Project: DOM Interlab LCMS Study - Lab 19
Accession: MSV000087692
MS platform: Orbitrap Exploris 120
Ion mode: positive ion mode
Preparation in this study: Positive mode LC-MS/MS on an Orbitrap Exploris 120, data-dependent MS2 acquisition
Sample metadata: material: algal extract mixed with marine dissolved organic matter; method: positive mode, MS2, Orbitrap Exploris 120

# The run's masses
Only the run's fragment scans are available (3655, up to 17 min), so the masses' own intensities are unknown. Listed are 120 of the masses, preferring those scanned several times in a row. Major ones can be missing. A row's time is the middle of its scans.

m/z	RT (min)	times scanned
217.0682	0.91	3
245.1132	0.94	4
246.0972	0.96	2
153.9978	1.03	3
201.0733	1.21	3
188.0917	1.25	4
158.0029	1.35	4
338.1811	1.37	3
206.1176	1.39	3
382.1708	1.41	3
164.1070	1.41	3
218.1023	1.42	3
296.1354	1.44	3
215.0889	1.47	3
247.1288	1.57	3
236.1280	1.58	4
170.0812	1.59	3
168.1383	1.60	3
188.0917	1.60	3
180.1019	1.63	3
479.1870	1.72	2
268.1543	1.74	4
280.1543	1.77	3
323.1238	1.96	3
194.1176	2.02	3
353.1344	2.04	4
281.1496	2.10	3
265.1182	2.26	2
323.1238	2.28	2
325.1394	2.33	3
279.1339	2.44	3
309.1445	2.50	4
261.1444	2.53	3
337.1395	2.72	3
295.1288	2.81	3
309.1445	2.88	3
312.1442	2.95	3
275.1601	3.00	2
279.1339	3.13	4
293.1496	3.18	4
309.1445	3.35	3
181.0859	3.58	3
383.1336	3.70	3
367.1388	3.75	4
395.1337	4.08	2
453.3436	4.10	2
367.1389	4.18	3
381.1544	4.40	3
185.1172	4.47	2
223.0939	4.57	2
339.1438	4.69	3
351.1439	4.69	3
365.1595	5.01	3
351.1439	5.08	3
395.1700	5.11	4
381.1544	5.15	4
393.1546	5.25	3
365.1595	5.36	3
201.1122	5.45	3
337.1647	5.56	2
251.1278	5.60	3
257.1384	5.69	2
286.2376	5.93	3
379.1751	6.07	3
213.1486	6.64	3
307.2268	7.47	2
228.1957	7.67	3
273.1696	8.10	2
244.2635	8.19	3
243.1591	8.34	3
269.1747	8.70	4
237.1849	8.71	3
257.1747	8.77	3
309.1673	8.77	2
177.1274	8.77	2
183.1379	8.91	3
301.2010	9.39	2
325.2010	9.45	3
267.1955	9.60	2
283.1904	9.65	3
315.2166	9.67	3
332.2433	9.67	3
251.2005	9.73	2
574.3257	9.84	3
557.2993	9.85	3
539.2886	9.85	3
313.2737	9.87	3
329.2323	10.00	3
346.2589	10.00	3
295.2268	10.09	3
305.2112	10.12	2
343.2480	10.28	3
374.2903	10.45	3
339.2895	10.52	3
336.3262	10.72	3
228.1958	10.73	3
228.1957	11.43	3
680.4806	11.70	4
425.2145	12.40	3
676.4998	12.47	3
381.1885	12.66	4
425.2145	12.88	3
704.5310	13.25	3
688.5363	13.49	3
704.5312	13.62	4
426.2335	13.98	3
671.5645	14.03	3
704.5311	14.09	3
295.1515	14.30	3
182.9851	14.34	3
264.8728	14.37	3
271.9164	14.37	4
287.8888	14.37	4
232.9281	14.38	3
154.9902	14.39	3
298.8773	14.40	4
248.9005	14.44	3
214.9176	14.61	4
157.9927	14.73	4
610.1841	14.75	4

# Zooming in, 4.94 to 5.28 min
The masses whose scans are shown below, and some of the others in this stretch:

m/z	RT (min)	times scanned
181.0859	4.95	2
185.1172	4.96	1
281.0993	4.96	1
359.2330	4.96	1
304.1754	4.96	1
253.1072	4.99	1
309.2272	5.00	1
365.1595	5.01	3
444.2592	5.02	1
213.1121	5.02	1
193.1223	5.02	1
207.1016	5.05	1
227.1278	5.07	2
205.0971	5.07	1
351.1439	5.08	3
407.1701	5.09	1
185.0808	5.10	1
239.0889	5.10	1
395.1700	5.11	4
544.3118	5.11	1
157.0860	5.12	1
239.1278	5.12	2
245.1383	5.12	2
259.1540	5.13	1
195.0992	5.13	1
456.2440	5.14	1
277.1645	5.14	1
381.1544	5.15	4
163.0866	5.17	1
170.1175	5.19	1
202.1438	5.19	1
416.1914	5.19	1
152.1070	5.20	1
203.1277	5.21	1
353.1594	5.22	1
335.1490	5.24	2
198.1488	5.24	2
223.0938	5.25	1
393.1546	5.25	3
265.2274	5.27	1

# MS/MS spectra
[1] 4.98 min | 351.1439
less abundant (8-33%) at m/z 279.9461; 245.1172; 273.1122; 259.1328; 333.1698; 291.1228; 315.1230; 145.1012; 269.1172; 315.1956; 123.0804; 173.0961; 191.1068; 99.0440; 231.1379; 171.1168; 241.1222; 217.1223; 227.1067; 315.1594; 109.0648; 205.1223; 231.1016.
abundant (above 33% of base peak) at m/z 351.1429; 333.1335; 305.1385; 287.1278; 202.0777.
Ion C18H23O7+, likely [M+H]+ of C18H22O7; structure open. Confidence 0.85.
Peak assignments:
  99.0440 C5H7O2+
  109.0648 C7H9O+
  145.1012 C11H13+
  171.1168 C13H15+ (loss of C5H8O7)
  173.0961 C12H13O+ (loss of C6H10O6)
  191.1068 C12H15O2+ (loss of C6H8O5)
  205.1223 C13H17O2+ (loss of C5H6O5)
  217.1223 C14H17O2+ (loss of C4H6O5)
  227.1067 C15H15O2+ (loss of C3H8O5)
  231.1016 C14H15O3+ (loss of C4H8O4)
  231.1379 C15H19O2+ (loss of C3H4O5)
  241.1222 C16H17O2+ (loss of C2H6O5)
  245.1172 C15H17O3+ (loss of C3H6O4)
  259.1328 C16H19O3+ (loss of C2H4O4)
  269.1172 C17H17O3+
  273.1122 C16H17O4+ (loss of C2H6O3)
  287.1278 C17H19O4+ (loss of CH2O2 + H2O)
  291.1228 C16H19O5+ (loss of C2H4O2)
  305.1385 C17H21O5+ (loss of CH2O2)
  315.1230 C18H19O5+ (loss of 2 H2O)
  333.1335 C18H21O6+ (loss of H2O)
  351.1429 C18H23O7+ (precursor)

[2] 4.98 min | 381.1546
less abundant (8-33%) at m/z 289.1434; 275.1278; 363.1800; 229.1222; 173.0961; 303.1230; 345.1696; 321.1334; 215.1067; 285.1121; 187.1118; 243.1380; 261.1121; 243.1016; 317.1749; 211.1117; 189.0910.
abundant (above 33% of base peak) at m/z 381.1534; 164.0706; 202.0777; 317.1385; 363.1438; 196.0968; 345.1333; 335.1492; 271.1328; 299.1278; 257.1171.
Ion C19H25O8+, likely [M+H]+ of C19H24O8; structure open. Confidence 0.93.
Peak assignments:
  173.0961 C12H13O+
  187.1118 C13H15O+ (loss of C6H10O7)
  189.0910 C12H13O2+ (loss of C7H12O6)
  211.1117 C15H15O+ (loss of C4H10O7)
  215.1067 C14H15O2+ (loss of C5H10O6)
  229.1222 C15H17O2+ (loss of C4H8O6)
  243.1016 C15H15O3+ (loss of C4H10O5)
  243.1380 C16H19O2+ (loss of C3H6O6)
  257.1171 C16H17O3+ (loss of C3H8O5)
  261.1121 C15H17O4+ (loss of C4H8O4)
  271.1328 C17H19O3+ (loss of C2H6O5)
  275.1278 C16H19O4+ (loss of C3H6O4)
  285.1121 C17H17O4+
  289.1434 C17H21O4+ (loss of C2H4O4)
  299.1278 C18H19O4+
  303.1230 C17H19O5+ (loss of C2H6O3)
  317.1385 C18H21O5+ (loss of CH2O2 + H2O)
  321.1334 C17H21O6+ (loss of C2H4O2)
  335.1492 C18H23O6+ (loss of CH2O2)
  345.1333 C19H21O6+ (loss of 2 H2O)
  363.1438 C19H23O7+ (loss of H2O)
  381.1534 C19H25O8+ (precursor)

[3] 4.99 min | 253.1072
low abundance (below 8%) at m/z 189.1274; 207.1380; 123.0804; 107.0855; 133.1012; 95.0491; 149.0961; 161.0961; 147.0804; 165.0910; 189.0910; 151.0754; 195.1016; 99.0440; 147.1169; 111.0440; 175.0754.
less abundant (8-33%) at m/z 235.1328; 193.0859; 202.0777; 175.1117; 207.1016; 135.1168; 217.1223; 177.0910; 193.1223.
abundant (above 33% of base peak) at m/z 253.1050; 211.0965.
Neutral losses: C2H2O to 211.0965, CH2O2 to 207.1016, C2H4O2 to 193.0859, CH2O2 + H2O to 189.0910. Low-mass fragments fit 165.0910 C10H13O2+, 151.0754 C9H11O2+, 149.0961 C10H13O+, 147.1169 C11H15+, 135.1168 C10H15+, 133.1012 C10H13+, 111.0440 C6H7O2+, 107.0855 C8H11+, 99.0440 C5H7O2+, 95.0491 C6H7O+. Formula: undetermined. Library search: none.

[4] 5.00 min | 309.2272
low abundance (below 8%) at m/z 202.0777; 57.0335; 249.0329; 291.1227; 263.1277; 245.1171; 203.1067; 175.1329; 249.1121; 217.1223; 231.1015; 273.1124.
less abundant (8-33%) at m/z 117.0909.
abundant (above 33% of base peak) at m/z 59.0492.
Ion C15H33O6+, likely [M+H]+ of C15H32O6; structure open. Confidence 0.95. Likely class: Organooxygen compounds.
Candidates for C15H32O6 [M+H]+, with the chance of each:
  PPG (5), CC(O)COC(C)COC(C)COC(C)COC(C)CO, p=28%
  CC(O)COCC(C)OC(C)COCC(C)OC(C)CO, p=8%
  CC(O)COC(C)COCC(C)OCC(C)OCC(C)O, p=4%
  OCCCOCCCOCCCOCCCOCCCO, p=3%
  none of these, p=57%
Peak assignments:
  57.0335 C3H5O+
  59.0492 C3H7O+
  117.0909 C6H13O2+ (loss of C9H20O4)

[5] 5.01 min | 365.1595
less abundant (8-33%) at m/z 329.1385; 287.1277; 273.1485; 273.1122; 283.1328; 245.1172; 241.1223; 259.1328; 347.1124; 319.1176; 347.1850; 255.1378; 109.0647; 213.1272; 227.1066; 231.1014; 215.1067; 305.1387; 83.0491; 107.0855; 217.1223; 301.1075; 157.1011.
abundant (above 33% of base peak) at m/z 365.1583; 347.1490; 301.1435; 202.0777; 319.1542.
Ion C19H25O7+, likely [M+H]+ of C19H24O7; structure open. Confidence 0.91.
Peak assignments:
  83.0491 C5H7O+
  107.0855 C8H11+
  109.0647 C7H9O+
  157.1011 C12H13+
  213.1272 C15H17O+ (loss of C4H8O6)
  215.1067 C14H15O2+ (loss of C5H10O5)
  217.1223 C14H17O2+ (loss of C5H8O5)
  227.1066 C15H15O2+ (loss of C4H10O5)
  231.1014 C14H15O3+ (loss of C5H10O4)
  241.1223 C16H17O2+ (loss of C3H8O5)
  245.1172 C15H17O3+ (loss of C4H8O4)
  255.1378 C17H19O2+ (loss of C2H6O5)
  259.1328 C16H19O3+ (loss of C3H6O4)
  273.1122 C16H17O4+ (loss of C3H8O3)
  273.1485 C17H21O3+ (loss of C2H4O4)
  283.1328 C18H19O3+
  287.1277 C17H19O4+ (loss of C2H6O3)
  301.1075 C17H17O5+
  301.1435 C18H21O4+ (loss of CH2O2 + H2O)
  305.1387 C17H21O5+ (loss of C2H4O2)
  319.1176 C17H19O6+ (loss of C2H6O)
  319.1542 C18H23O5+ (loss of CH2O2)
  329.1385 C19H21O5+ (loss of 2 H2O)
  347.1490 C19H23O6+ (loss of H2O)
  365.1583 C19H25O7+ (precursor)

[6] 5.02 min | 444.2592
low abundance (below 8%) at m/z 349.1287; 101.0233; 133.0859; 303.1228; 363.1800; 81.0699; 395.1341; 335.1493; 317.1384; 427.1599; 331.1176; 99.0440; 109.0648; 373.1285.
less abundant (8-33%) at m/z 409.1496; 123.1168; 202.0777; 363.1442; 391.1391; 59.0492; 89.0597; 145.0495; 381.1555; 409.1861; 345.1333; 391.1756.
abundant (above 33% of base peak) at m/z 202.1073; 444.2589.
Low-mass fragments fit 145.0495 C6H9O4+, 133.0859 C6H13O3+, 123.1168 C9H15+, 109.0648 C7H9O+, 101.0233 C4H5O3+, 99.0440 C5H7O2+, 89.0597 C4H9O2+, 81.0699 C6H9+, 59.0492 C3H7O+. Candidate ion formulas, none certain: C22H38NO8+, score 0.15. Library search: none.

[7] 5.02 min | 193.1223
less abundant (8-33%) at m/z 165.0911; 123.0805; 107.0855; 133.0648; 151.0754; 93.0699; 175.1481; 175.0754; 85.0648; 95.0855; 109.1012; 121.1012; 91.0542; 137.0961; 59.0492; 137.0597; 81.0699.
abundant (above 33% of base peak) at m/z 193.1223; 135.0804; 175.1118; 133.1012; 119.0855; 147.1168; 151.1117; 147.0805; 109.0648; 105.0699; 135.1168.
The ion is C12H17O2+. Confidence 1.00.
Peak assignments:
  59.0492 C3H7O+ (loss of C9H10O)
  81.0699 C6H9+ (loss of C6H8O2)
  85.0648 C5H9O+ (loss of C7H8O)
  91.0542 C7H7+ (loss of C5H10O2)
  93.0699 C7H9+ (loss of C5H8O2)
  95.0855 C7H11+ (loss of C5H6O2)
  105.0699 C8H9+ (loss of C4H8O2)
  107.0855 C8H11+ (loss of C4H6O2)
  109.0648 C7H9O+ (loss of C5H8O)
  109.1012 C8H13+ (loss of C4H4O2)
  119.0855 C9H11+ (loss of C3H6O2)
  133.0648 C9H9O+ (loss of C3H8O)
  133.1012 C10H13+ (loss of C2H4O2)
  135.0804 C9H11O+ (loss of C3H6O)
  135.1168 C10H15+ (loss of C2H2O2)
  137.0597 C8H9O2+ (loss of C4H8)
  147.0805 C10H11O+ (loss of C2H6O)
  147.1168 C11H15+ (loss of CH2O2)
  151.0754 C9H11O2+ (loss of C3H6)
  151.1117 C10H15O+ (loss of C2H2O)
  165.0911 C10H13O2+ (loss of C2H4)
  175.1118 C12H15O+ (loss of H2O)
  193.1223 C12H17O2+ (precursor)

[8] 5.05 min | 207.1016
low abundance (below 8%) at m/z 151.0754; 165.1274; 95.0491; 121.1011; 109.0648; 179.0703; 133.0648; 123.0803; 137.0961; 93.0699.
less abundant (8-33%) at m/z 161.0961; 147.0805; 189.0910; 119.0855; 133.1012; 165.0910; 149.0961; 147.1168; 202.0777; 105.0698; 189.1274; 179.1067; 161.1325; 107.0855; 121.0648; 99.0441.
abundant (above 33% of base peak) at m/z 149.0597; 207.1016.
The ion is C12H15O3+. Confidence 0.99.
Peak assignments:
  93.0699 C7H9+ (loss of C5H6O3)
  95.0491 C6H7O+ (loss of C6H8O2)
  99.0441 C5H7O2+ (loss of C7H8O)
  105.0698 C8H9+ (loss of C4H6O3)
  107.0855 C8H11+ (loss of C4H4O3)
  109.0648 C7H9O+ (loss of C5H6O2)
  119.0855 C9H11+ (loss of C3H4O3)
  121.0648 C8H9O+ (loss of C4H6O2)
  133.0648 C9H9O+ (loss of C3H6O2)
  133.1012 C10H13+ (loss of C2H2O3)
  147.0805 C10H11O+ (loss of C2H4O2)
  149.0597 C9H9O2+ (loss of C3H6O)
  149.0961 C10H13O+ (loss of C2H2O2)
  151.0754 C9H11O2+ (loss of C3H4O)
  161.0961 C11H13O+ (loss of CH2O2)
  165.0910 C10H13O2+ (loss of C2H2O)
  179.0703 C10H11O3+ (loss of C2H4)
  179.1067 C11H15O2+ (loss of CO)
  189.0910 C12H13O2+ (loss of H2O)
  207.1016 C12H15O3+ (precursor)

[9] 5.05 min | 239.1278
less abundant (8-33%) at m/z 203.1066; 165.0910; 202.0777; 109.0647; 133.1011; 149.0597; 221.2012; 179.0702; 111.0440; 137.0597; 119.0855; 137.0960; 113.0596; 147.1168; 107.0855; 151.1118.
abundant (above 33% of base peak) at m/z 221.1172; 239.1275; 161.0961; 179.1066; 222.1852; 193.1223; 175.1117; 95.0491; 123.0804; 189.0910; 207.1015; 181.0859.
Ion C13H19O4+, likely [M+H]+ of C13H18O4; structure open. Confidence 0.91.
Peak assignments:
  95.0491 C6H7O+ (loss of C7H12O3)
  107.0855 C8H11+ (loss of C5H8O4)
  109.0647 C7H9O+ (loss of C6H10O3)
  111.0440 C6H7O2+ (loss of C7H12O2)
  113.0596 C6H9O2+ (loss of C7H10O2)
  119.0855 C9H11+ (loss of C4H8O4)
  133.1011 C10H13+ (loss of C3H6O4)
  137.0597 C8H9O2+ (loss of C5H10O2)
  147.1168 C11H15+ (loss of C2H4O4)
  149.0597 C9H9O2+ (loss of C4H10O2)
  151.1118 C10H15O+ (loss of C3H4O3)
  161.0961 C11H13O+ (loss of C2H6O3)
  165.0910 C10H13O2+ (loss of C3H6O2)
  175.1117 C12H15O+ (loss of CH2O2 + H2O)
  179.0702 C10H11O3+ (loss of C3H8O)
  179.1066 C11H15O2+ (loss of C2H4O2)
  181.0859 C10H13O3+ (loss of C3H6O)
  189.0910 C12H13O2+
  193.1223 C12H17O2+ (loss of CH2O2)
  203.1066 C13H15O2+ (loss of 2 H2O)
  207.1015 C12H15O3+ (loss of CH4O)
  221.1172 C13H17O3+ (loss of H2O)
  239.1275 C13H19O4+ (precursor)

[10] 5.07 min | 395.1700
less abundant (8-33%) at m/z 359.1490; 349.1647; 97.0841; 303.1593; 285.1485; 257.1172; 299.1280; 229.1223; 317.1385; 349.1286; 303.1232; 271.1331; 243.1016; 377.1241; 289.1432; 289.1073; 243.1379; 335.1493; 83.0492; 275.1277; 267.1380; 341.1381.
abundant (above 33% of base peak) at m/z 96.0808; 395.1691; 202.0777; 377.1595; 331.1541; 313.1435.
Ion C20H27O8+, likely [M+H]+ of C20H26O8; structure open. Confidence 0.91.
Peak assignments:
  83.0492 C5H7O+
  229.1223 C15H17O2+ (loss of C5H10O6)
  243.1016 C15H15O3+ (loss of C5H12O5)
  243.1379 C16H19O2+ (loss of C4H8O6)
  257.1172 C16H17O3+ (loss of C4H10O5)
  267.1380 C18H19O2+
  271.1331 C17H19O3+ (loss of C3H8O5)
  275.1277 C16H19O4+ (loss of C4H8O4)
  285.1485 C18H21O3+ (loss of C2H6O5)
  289.1073 C16H17O5+ (loss of C4H10O3)
  289.1432 C17H21O4+ (loss of C3H6O4)
  299.1280 C18H19O4+
  303.1232 C17H19O5+ (loss of C3H8O3)
  303.1593 C18H23O4+ (loss of C2H4O4)
  313.1435 C19H21O4+
  317.1385 C18H21O5+ (loss of C2H6O3)
  331.1541 C19H23O5+ (loss of CH2O2 + H2O)
  335.1493 C18H23O6+ (loss of C2H4O2)
  341.1381 C20H21O5+ (loss of 3 H2O)
  349.1286 C18H21O7+ (loss of C2H6O)
  349.1647 C19H25O6+ (loss of CH2O2)
  359.1490 C20H23O6+ (loss of 2 H2O)
  377.1595 C20H25O7+ (loss of H2O)
  395.1691 C20H27O8+ (precursor)

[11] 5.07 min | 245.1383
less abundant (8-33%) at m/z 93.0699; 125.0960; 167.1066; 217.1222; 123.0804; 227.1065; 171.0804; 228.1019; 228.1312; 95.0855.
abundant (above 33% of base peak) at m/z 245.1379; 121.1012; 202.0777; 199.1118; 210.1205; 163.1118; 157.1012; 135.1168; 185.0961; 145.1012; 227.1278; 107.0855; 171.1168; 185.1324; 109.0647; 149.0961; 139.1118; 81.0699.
Best ion formula, uncertain: C12H21O5+. Confidence 0.79.
Peak assignments:
  81.0699 C6H9+ (loss of C6H12O5)
  93.0699 C7H9+ (loss of C5H12O5)
  95.0855 C7H11+ (loss of C5H10O5)
  107.0855 C8H11+ (loss of C4H10O5)
  109.0647 C7H9O+ (loss of C5H12O4)
  125.0960 C8H13O+ (loss of C4H8O4)
  135.1168 C10H15+ (loss of C2H6O5)
  139.1118 C9H15O+ (loss of C3H6O4)
  145.1012 C11H13+
  149.0961 C10H13O+
  163.1118 C11H15O+
  167.1066 C10H15O2+ (loss of C2H6O3)
  227.1278 C12H19O4+ (loss of H2O)
  245.1379 C12H21O5+ (precursor)

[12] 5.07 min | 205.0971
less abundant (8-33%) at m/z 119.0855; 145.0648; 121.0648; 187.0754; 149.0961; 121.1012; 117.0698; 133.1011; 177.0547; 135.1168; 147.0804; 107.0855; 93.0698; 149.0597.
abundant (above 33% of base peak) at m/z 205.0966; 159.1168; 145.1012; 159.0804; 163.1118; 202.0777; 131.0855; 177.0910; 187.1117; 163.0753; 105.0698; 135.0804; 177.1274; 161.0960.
Ion C11H13N2O2+, likely [M+H]+ of C11H12N2O2; structure open.

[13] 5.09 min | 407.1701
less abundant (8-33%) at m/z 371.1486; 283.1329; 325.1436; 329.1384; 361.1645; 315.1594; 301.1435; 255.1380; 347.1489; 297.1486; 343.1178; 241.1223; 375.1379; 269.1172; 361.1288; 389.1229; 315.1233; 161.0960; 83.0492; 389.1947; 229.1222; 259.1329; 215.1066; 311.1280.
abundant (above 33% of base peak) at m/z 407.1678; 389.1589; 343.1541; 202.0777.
Ion C21H27O8+, likely [M+H]+ of C21H26O8; structure open. Confidence 0.83.
Peak assignments:
  83.0492 C5H7O+
  161.0960 C11H13O+
  215.1066 C14H15O2+ (loss of C7H12O6)
  229.1222 C15H17O2+ (loss of C6H10O6)
  241.1223 C16H17O2+ (loss of C5H10O6)
  255.1380 C17H19O2+ (loss of C4H8O6)
  259.1329 C16H19O3+ (loss of C5H8O5)
  269.1172 C17H17O3+ (loss of C4H10O5)
  283.1329 C18H19O3+ (loss of C3H8O5)
  297.1486 C19H21O3+ (loss of C2H6O5)
  301.1435 C18H21O4+ (loss of C3H6O4)
  311.1280 C19H19O4+
  315.1233 C18H19O5+ (loss of C3H8O3)
  315.1594 C19H23O4+ (loss of C2H4O4)
  325.1436 C20H21O4+
  329.1384 C19H21O5+ (loss of C2H6O3)
  343.1178 C19H19O6+
  343.1541 C20H23O5+ (loss of CH2O2 + H2O)
  347.1489 C19H23O6+ (loss of C2H4O2)
  361.1288 C19H21O7+ (loss of C2H6O)
  361.1645 C20H25O6+ (loss of CH2O2)
  371.1486 C21H23O6+ (loss of 2 H2O)
  389.1589 C21H25O7+ (loss of H2O)
  407.1678 C21H27O8+ (precursor)

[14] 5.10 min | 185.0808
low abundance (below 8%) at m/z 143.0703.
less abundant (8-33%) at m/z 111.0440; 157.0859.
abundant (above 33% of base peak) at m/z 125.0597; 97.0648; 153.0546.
The ion is C9H13O4+. Confidence 1.00.
Peak assignments:
  97.0648 C6H9O+ (loss of C3H4O3)
  111.0440 C6H7O2+ (loss of C3H6O2)
  125.0597 C7H9O2+ (loss of C2H4O2)
  153.0546 C8H9O3+ (loss of CH4O)
  157.0859 C8H13O3+ (loss of CO)

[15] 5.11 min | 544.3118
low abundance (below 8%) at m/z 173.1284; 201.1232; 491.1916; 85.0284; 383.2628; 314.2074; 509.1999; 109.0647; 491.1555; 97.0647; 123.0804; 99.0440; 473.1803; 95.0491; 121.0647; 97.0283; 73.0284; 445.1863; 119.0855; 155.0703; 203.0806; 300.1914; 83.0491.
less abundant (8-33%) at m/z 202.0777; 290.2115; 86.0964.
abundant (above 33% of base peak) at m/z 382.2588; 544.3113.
Neutral losses: C6H10O5 to 382.2588. Low-mass fragments fit 173.1284 C8H17N2O2+, 86.0964 C5H12N+. Formula: undetermined. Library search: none.

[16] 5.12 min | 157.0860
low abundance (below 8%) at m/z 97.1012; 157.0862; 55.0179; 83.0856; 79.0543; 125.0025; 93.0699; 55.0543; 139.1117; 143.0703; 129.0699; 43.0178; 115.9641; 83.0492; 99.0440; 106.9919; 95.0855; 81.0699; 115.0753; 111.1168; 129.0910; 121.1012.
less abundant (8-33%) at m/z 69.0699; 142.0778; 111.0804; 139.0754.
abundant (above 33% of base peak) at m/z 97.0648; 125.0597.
The ion is C8H13O3+. Confidence 1.00.
Peak assignments:
  43.0178 C2H3O+ (loss of C6H10O2)
  55.0179 C3H3O+ (loss of C5H10O2)
  55.0543 C4H7+ (loss of C4H6O3)
  69.0699 C5H9+ (loss of C3H4O3)
  79.0543 C6H7+ (loss of C2H6O3)
  83.0492 C5H7O+ (loss of C3H6O2)
  83.0856 C6H11+ (loss of C2H2O3)
  93.0699 C7H9+ (loss of CH2O2 + H2O)
  97.0648 C6H9O+ (loss of C2H4O2)
  99.0440 C5H7O2+ (loss of C3H6O)
  111.0804 C7H11O+ (loss of CH2O2)
  125.0597 C7H9O2+ (loss of CH4O)
  139.0754 C8H11O2+ (loss of H2O)
  143.0703 C7H11O3+ (loss of CH2)
  157.0862 C8H13O3+ (precursor)

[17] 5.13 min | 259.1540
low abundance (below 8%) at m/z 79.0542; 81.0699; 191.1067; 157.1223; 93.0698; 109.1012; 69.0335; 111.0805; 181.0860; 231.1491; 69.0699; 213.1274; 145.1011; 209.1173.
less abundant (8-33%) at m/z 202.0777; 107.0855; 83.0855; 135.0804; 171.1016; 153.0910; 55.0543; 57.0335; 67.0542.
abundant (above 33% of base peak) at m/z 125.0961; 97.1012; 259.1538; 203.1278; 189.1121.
The ion is C13H23O5+. Confidence 1.00.
Peak assignments:
  55.0543 C4H7+
  57.0335 C3H5O+
  67.0542 C5H7+ (loss of C8H16O5)
  69.0335 C4H5O+ (loss of C9H18O4)
  79.0542 C6H7+ (loss of C7H16O5)
  81.0699 C6H9+ (loss of C7H14O5)
  83.0855 C6H11+ (loss of C7H12O5)
  93.0698 C7H9+ (loss of C6H14O5)
  97.1012 C7H13+ (loss of C6H10O5)
  107.0855 C8H11+ (loss of C5H12O5)
  109.1012 C8H13+ (loss of C5H10O5)
  111.0805 C7H11O+ (loss of C6H12O4)
  125.0961 C8H13O+ (loss of C5H10O4)
  135.0804 C9H11O+
  153.0910 C9H13O2+ (loss of C4H10O3)
  157.1223 C9H17O2+ (loss of C4H6O3)
  171.1016 C9H15O3+ (loss of C4H8O2)
  189.1121 C9H17O4+ (loss of C4H6O)
  191.1067 C12H15O2+
  203.1278 C10H19O4+ (loss of C3H4O)
  259.1538 C13H23O5+ (precursor)

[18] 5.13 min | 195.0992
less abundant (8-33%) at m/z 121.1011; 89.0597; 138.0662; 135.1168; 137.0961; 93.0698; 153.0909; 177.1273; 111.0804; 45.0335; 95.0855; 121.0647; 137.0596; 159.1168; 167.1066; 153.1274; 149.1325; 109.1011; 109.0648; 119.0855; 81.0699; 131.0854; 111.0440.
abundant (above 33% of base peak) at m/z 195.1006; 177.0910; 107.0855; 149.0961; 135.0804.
Low-mass fragments fit 153.0909 C9H13O2+, 138.0662 C6H8N3O+, 137.0596 C8H9O2+, 121.0647 C8H9O+, 111.0804 C7H11O+, 109.1011 C8H13+, 95.0855 C7H11+, 89.0597 C4H9O2+, 81.0699 C6H9+, 45.0335 C2H5O+. Commonly read as 89.0597 (polyethylene glycol unit), though other structures fit. Formula: undetermined. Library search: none.

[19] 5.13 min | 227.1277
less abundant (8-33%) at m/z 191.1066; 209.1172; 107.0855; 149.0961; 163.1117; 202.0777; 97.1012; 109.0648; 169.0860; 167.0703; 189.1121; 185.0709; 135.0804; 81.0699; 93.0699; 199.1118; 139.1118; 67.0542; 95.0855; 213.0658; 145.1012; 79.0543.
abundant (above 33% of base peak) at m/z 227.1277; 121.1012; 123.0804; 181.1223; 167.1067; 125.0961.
The ion is C12H19O4+. Confidence 1.00.
Peak assignments:
  67.0542 C5H7+ (loss of C7H12O4)
  79.0543 C6H7+ (loss of C6H12O4)
  81.0699 C6H9+ (loss of C6H10O4)
  93.0699 C7H9+ (loss of C5H10O4)
  95.0855 C7H11+ (loss of C5H8O4)
  97.1012 C7H13+ (loss of C5H6O4)
  107.0855 C8H11+ (loss of C4H8O4)
  109.0648 C7H9O+ (loss of C5H10O3)
  125.0961 C8H13O+ (loss of C4H6O3)
  135.0804 C9H11O+ (loss of C3H8O3)
  139.1118 C9H15O+ (loss of C3H4O3)
  145.1012 C11H13+
  149.0961 C10H13O+ (loss of C2H6O3)
  163.1117 C11H15O+ (loss of CH2O2 + H2O)
  167.0703 C9H11O3+ (loss of C3H8O)
  167.1067 C10H15O2+ (loss of C2H4O2)
  169.0860 C9H13O3+ (loss of C3H6O)
  181.1223 C11H17O2+ (loss of CH2O2)
  189.1121 C9H17O4+ (loss of C3H2)
  191.1066 C12H15O2+ (loss of 2 H2O)
  209.1172 C12H17O3+ (loss of H2O)
  227.1277 C12H19O4+ (precursor)

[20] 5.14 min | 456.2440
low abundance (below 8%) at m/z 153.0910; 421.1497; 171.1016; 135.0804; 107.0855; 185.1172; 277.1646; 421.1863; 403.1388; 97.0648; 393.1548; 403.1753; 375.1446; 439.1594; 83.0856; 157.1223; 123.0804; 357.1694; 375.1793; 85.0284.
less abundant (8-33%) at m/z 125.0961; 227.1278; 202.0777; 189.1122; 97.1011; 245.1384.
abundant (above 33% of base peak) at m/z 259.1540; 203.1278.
Ion C19H38NO11+, likely [M+NH4]+ of C19H34O11; structure open. Confidence 0.97. Likely class: Glycerolipids.
Peak assignments:
  97.1011 C7H13+
  107.0855 C8H11+
  125.0961 C8H13O+
  135.0804 C9H11O+
  153.0910 C9H13O2+
  171.1016 C9H15O3+
  185.1172 C10H17O3+
  189.1122 C9H17O4+
  203.1278 C10H19O4+
  227.1278 C12H19O4+
  245.1384 C12H21O5+
  259.1540 C13H23O5+ (loss of C6H15NO6)
  277.1646 C13H25O6+ (loss of C6H13NO5)

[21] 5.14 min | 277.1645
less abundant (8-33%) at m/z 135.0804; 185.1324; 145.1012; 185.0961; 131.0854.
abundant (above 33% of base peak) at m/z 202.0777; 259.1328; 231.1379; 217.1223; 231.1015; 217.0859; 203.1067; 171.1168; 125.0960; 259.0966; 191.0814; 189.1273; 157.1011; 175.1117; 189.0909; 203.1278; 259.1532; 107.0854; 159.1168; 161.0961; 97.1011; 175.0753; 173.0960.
The ion is C13H25O6+. Another ion of the same compound would help confirm this.

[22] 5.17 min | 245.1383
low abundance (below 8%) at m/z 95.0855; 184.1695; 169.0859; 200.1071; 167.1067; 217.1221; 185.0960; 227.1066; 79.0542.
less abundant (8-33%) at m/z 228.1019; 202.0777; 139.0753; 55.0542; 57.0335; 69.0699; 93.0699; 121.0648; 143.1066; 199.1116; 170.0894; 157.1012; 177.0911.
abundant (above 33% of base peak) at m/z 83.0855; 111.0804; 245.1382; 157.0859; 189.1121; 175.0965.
Neutral losses: C6H10O5 to 83.0855. Candidate ion formulas, none certain: C12H21O5+, score 0.53. The first would be C12H20O5 as [M+H]+. If C12H21O5+: fragment formulas: 189.1121 C9H17O4+, 177.0911 C11H13O2+, 175.0965 C8H15O4+, 169.0859 C9H13O3+, 167.1067 C10H15O2+, 157.0859 C8H13O3+, 143.1066 C8H15O2+, 139.0753 C8H11O2+, 121.0648 C8H9O+, 111.0804 C7H11O+, 95.0855 C7H11+, 93.0699 C7H9+, 83.0855 C6H11+, 79.0542 C6H7+, 69.0699 C5H9+, 57.0335 C3H5O+, 55.0542 C4H7+. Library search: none.

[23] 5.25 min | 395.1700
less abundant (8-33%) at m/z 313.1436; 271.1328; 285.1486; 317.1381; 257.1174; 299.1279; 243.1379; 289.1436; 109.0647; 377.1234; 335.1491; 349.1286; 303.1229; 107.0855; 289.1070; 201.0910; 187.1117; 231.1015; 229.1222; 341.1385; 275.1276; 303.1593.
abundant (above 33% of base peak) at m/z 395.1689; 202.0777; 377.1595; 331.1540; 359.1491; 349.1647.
Ion C20H27O8+, likely [M+H]+ of C20H26O8; structure open. Confidence 0.90.
Peak assignments:
  107.0855 C8H11+
  109.0647 C7H9O+
  187.1117 C13H15O+
  201.0910 C13H13O2+ (loss of C7H14O6)
  229.1222 C15H17O2+ (loss of C5H10O6)
  231.1015 C14H15O3+ (loss of C6H12O5)
  243.1379 C16H19O2+ (loss of C4H8O6)
  257.1174 C16H17O3+ (loss of C4H10O5)
  271.1328 C17H19O3+ (loss of C3H8O5)
  275.1276 C16H19O4+ (loss of C4H8O4)
  285.1486 C18H21O3+ (loss of C2H6O5)
  289.1070 C16H17O5+ (loss of C4H10O3)
  289.1436 C17H21O4+ (loss of C3H6O4)
  299.1279 C18H19O4+
  303.1229 C17H19O5+ (loss of C3H8O3)
  303.1593 C18H23O4+ (loss of C2H4O4)
  313.1436 C19H21O4+
  317.1381 C18H21O5+ (loss of C2H6O3)
  331.1540 C19H23O5+ (loss of CH2O2 + H2O)
  335.1491 C18H23O6+ (loss of C2H4O2)
  341.1385 C20H21O5+ (loss of 3 H2O)
  349.1286 C18H21O7+ (loss of C2H6O)
  349.1647 C19H25O6+ (loss of CH2O2)
  359.1491 C20H23O6+ (loss of 2 H2O)
  377.1595 C20H25O7+ (loss of H2O)
  395.1689 C20H27O8+ (precursor)

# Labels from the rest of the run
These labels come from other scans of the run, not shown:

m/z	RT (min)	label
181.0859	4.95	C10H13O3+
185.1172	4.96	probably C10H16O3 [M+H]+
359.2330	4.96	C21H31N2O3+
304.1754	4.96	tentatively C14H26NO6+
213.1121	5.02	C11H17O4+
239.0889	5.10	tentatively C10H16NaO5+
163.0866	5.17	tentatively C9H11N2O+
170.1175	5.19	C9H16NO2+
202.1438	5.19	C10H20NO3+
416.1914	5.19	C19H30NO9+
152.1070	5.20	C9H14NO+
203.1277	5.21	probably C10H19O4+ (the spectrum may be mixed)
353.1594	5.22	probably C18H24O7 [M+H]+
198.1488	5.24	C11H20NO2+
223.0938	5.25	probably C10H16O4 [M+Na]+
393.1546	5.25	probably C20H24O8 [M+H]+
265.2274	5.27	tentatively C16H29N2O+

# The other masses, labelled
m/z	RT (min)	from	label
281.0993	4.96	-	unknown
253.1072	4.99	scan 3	unknown
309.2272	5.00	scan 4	probably C15H32O6 [M+H]+
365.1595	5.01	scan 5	probably C19H24O7 [M+H]+
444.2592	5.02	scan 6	unknown
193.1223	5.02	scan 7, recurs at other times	C12H17O2+ (perhaps background, or a peak's tail)
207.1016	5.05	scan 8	C12H15O3+
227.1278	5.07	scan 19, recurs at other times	C12H19O4+ (perhaps background, or a peak's tail)
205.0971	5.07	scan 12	probably C11H12N2O2 [M+H]+
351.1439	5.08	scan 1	probably C18H22O7 [M+H]+
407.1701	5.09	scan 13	probably C21H26O8 [M+H]+
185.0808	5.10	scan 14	C9H13O4+
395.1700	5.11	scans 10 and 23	probably C20H26O8 [M+H]+
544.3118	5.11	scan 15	unknown
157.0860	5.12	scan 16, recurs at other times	C8H13O3+ (perhaps background, or a peak's tail)
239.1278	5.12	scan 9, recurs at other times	probably C13H18O4 [M+H]+ (perhaps background, or a peak's tail)
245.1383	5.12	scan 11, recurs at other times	tentatively C12H21O5+ (perhaps background, or a peak's tail)
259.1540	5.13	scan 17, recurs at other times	C13H23O5+ (perhaps background, or a peak's tail)
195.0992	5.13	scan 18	unknown
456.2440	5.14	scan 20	probably C19H34O11 [M+NH4]+
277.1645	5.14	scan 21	probably C13H25O6+
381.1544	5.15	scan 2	probably C19H24O8 [M+H]+
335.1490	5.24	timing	probably [M+H-H2O]+ of the molecule that gives 353.1594 (C18H24O7)

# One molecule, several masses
- At 5.22 min, 2 masses probably come from one molecule, C18H24O7: 353.1594 [M+H]+ and 335.1490 [M+H-H2O]+.